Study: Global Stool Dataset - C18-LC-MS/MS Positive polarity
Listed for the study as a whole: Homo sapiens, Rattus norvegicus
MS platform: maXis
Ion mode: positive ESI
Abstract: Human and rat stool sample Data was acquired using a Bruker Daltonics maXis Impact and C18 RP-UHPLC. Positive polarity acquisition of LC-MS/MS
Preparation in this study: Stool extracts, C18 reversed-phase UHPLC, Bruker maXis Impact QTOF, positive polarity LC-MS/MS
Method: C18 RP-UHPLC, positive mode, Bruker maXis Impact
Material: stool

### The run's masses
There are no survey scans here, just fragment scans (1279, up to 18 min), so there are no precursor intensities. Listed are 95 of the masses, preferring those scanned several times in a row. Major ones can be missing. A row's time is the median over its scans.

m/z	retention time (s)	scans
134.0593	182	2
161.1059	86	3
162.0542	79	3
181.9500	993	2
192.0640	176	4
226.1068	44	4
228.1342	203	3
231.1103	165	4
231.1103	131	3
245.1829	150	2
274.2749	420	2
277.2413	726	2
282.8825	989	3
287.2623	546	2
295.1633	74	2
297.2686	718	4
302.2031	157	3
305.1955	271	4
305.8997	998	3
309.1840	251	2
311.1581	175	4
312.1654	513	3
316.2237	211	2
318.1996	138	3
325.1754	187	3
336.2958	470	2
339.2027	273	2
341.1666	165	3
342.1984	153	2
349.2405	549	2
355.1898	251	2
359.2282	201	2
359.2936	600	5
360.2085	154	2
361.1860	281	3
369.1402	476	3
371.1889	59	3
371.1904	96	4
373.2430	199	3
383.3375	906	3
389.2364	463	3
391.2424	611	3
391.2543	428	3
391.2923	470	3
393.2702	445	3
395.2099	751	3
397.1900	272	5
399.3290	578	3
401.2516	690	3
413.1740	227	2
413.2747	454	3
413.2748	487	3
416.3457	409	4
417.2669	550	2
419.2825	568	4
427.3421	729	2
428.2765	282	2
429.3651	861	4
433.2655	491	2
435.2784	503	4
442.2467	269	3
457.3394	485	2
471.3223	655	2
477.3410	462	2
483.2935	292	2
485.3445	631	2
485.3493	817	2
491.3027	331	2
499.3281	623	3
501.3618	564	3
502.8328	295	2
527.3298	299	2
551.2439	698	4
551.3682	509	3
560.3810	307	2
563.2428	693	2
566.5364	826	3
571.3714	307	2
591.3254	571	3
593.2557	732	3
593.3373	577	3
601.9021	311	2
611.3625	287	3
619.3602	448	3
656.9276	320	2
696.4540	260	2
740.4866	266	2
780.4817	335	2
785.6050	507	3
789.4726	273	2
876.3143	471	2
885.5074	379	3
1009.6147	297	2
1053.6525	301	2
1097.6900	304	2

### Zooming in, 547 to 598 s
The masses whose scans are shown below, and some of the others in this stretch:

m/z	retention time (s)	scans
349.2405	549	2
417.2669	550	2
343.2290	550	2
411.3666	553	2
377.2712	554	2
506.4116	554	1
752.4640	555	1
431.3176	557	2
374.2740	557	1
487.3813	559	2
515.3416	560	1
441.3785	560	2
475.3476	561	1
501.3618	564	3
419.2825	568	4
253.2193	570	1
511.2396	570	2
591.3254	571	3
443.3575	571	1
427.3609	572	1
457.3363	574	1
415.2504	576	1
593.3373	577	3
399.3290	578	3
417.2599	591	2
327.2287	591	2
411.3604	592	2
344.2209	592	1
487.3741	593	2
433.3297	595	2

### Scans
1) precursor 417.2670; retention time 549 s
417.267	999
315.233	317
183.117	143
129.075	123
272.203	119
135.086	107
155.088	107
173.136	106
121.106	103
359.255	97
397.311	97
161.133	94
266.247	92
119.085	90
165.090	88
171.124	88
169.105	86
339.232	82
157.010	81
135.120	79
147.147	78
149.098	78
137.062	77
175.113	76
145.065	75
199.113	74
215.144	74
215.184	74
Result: By mass alone: 161.133 C12H17+, 119.085 C9H11+.

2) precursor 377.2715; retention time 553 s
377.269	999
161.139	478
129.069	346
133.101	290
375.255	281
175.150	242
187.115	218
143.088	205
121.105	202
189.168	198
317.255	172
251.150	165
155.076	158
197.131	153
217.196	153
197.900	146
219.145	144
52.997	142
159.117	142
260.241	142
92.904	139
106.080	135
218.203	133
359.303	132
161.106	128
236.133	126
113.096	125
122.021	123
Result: By mass alone: 161.139 C6H17N4O+, 159.117 C12H15+, 133.101 C10H13+.

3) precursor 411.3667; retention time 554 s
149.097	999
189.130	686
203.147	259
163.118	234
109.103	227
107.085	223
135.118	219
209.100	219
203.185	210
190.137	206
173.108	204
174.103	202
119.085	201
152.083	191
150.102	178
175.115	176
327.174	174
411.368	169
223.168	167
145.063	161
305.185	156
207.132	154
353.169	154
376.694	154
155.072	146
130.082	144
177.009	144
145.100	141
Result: By mass alone: 119.085 C9H11+, 107.085 C8H11+.

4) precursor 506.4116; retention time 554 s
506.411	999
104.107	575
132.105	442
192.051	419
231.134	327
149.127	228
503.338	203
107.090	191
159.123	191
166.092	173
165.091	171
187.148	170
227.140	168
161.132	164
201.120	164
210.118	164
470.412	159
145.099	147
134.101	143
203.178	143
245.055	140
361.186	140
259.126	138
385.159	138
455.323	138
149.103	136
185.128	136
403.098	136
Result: By mass alone: 161.132 C12H17+, 159.123 C6H15N4O+, 149.127 C6H17N2O2+, 104.107 C5H14NO+. Possible markers: 104.107 (choline).

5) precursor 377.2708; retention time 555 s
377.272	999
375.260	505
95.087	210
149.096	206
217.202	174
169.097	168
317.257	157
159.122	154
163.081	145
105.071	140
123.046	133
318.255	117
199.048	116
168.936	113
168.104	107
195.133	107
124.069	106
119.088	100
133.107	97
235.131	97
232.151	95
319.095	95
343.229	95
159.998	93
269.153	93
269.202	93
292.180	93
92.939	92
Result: By mass alone: 95.087 C7H11+.

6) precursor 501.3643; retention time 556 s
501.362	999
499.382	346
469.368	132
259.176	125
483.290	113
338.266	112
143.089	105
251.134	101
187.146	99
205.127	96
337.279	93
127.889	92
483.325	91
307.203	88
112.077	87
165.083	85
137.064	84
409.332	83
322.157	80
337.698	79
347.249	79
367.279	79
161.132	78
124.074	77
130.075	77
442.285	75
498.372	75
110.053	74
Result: By mass alone: 161.132 C12H17+.

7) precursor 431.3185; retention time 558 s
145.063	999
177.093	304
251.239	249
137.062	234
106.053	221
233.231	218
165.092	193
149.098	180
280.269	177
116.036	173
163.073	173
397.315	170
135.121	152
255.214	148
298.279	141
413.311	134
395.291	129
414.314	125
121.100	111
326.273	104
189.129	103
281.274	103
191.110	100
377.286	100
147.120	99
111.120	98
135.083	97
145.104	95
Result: Ion formula probably C27H43O4+. This scan alone may not settle the call. Much of the strong signal is not assigned to this ion.

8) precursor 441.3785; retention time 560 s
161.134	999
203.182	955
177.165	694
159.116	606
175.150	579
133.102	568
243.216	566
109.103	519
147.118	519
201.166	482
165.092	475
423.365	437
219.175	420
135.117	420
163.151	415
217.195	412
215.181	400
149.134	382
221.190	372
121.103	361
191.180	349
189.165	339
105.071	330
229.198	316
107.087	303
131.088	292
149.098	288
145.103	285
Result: Precursor loses H2O to 423.365. By mass alone: 159.116 C12H15+, 147.118 C11H15+, 135.117 C10H15+, 107.087 C8H11+.

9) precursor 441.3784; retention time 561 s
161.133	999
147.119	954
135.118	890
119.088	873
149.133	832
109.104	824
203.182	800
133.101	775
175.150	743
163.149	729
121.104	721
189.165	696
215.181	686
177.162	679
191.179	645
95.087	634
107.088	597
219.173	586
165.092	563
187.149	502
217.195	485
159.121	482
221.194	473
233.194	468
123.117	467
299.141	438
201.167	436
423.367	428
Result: Precursor loses H2O to 423.367. By mass alone: 149.133 C11H17+, 133.101 C10H13+, 123.117 C9H15+.

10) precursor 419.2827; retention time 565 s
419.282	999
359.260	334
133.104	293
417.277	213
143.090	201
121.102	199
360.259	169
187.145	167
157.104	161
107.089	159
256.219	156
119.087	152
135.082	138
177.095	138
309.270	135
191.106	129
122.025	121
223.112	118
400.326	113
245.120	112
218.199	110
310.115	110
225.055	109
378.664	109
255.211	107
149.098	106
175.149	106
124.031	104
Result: Ion formula probably C25H39O5+. This scan alone may not settle the call. Much of the strong signal is not assigned to this ion.

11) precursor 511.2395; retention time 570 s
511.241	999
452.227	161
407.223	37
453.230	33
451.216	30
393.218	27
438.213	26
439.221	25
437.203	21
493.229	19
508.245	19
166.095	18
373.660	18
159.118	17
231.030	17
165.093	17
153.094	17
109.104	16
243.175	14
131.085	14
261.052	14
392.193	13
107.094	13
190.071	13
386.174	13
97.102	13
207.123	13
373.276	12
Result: Precursor loses H2O to 493.229, C2H4O2 to 451.216. By mass alone: 159.118 C12H15+, 131.085 C10H11+, 97.102 C7H13+.

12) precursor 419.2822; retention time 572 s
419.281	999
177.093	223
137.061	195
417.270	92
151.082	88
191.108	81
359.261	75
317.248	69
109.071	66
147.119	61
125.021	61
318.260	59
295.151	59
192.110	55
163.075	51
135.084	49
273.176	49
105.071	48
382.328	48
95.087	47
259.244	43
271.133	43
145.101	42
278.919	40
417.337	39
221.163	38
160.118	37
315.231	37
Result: Ion formula probably C25H39O5+. This scan alone may not settle the call.

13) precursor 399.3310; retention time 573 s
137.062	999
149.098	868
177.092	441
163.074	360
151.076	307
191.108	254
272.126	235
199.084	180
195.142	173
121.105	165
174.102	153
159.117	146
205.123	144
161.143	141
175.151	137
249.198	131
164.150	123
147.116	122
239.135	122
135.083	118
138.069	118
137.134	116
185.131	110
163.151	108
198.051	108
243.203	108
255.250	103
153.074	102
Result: By mass alone: 159.117 C12H15+, 147.116 C11H15+.

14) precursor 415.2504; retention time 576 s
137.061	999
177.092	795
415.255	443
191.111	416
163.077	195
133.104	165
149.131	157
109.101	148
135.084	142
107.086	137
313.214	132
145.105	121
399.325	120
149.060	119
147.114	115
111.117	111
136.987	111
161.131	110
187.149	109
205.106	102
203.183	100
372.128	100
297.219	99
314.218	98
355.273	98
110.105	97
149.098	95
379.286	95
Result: Candidate ion formulas, none certain: C22H39O5S+ 0.54. The first would be C22H38O5S as [M+H]+. Under C22H39O5S+: assigned product ions: 313.214 C21H29O2+, 297.219 C21H29O+, 203.183 C12H27S+, 191.111 C9H19O2S+, 187.149 C14H19+, 177.092 C8H17O2S+, 163.077 C7H15O2S+, 161.131 C12H17+, 149.131 C11H17+, 149.098 C7H17OS+, 149.060 C9H9O2+, 145.105 C8H17S+, 137.061 C5H13O2S+, 135.084 C6H15OS+, 133.104 C7H17S+, 111.117 C8H15+, 109.101 C8H13+, 107.086 C8H11+.

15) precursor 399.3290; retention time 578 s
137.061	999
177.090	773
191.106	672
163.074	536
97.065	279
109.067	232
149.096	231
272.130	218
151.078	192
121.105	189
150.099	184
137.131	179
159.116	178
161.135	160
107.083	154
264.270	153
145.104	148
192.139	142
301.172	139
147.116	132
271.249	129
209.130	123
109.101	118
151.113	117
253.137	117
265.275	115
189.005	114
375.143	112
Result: Ion formula probably C27H43O2+. This scan alone may not settle the call.
Assigned peaks: 97.065: C6H9O+; 109.101: C8H13+; 137.061: C8H9O2+; 137.131: C10H17+; 147.116: C11H15+; 149.096: C10H13O+; 151.113: C10H15O+; 159.116: C12H15+; 163.074: C10H11O2+; 177.090: C11H13O2+; 191.106: C12H15O2+
Candidates for C27H44O3 [M+H-H2O]+, with the chance of each: Tacalcitol, C=C1C(=CC=C2CCCC3(C)C2CCC3C(C)CCC(O)C(C)C)CC(O)CC1O (0.16); not listed (0.84)

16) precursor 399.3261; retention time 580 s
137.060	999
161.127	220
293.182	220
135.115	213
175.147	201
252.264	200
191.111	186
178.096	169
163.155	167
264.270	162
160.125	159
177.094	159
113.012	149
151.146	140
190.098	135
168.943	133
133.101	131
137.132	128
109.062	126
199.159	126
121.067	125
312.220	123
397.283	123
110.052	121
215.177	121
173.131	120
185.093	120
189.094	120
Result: Ion formula probably C27H43O2+. Much of the strong signal is not assigned to this ion.

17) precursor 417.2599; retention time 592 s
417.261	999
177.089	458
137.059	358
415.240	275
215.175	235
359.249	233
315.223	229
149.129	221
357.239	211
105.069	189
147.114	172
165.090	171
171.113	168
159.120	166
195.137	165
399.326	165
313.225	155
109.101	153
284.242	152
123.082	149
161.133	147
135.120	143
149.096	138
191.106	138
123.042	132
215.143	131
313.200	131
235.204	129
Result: Ion formula probably C23H38NaO5+. This ion alone may not settle the call.
Assigned peaks: 105.069: C8H9+; 109.101: C8H13+; 123.042: C5H8NaO2+; 137.059: C8H9O2+; 149.096: C10H13O+; 165.090: C10H13O2+; 177.089: C9H14NaO2+; 191.106: C12H15O2+; 195.137: C12H19O2+; 215.143: C15H19O+; 357.239: C21H34NaO3+; 417.261: C23H38NaO5+ precursor

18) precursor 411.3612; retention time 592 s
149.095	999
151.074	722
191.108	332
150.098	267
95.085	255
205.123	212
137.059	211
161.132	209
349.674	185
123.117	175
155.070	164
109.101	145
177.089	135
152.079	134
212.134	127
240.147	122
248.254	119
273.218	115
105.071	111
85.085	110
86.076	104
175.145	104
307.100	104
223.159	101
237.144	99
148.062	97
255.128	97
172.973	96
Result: Candidate ion formulas, none certain: C24H47N2O3+ 0.13. By mass alone: 161.132 C12H17+, 123.117 C9H15+, 109.101 C8H13+, 105.071 C8H9+, 95.085 C7H11+.

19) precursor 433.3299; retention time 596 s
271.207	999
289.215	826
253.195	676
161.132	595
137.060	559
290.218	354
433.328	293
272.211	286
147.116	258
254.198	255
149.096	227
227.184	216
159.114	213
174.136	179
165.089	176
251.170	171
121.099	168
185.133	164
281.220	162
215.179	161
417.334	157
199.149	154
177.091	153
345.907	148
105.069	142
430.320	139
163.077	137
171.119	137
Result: Composition C27H45O4+; not identified further.

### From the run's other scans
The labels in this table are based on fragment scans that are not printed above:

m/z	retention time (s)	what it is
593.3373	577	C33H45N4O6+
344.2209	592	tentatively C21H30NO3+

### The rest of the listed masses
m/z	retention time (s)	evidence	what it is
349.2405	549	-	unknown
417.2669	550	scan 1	unknown
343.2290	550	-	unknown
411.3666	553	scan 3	unknown
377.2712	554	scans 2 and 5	unknown
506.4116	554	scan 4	unknown
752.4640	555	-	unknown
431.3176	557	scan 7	tentatively C27H43O4+ (the spectrum may be mixed)
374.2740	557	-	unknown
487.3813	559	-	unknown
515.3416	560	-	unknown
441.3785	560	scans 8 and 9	unknown
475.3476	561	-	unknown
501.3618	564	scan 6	unknown
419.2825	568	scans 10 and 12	tentatively C25H39O5+ (the spectrum may be mixed)
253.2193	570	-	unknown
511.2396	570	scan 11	unknown
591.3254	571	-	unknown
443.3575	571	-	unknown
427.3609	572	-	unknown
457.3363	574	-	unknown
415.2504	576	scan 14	unknown
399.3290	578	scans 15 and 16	tentatively C27H43O2+
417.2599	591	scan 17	tentatively C23H38NaO5+
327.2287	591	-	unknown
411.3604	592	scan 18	unknown
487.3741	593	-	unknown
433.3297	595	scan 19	probably C27H45O4+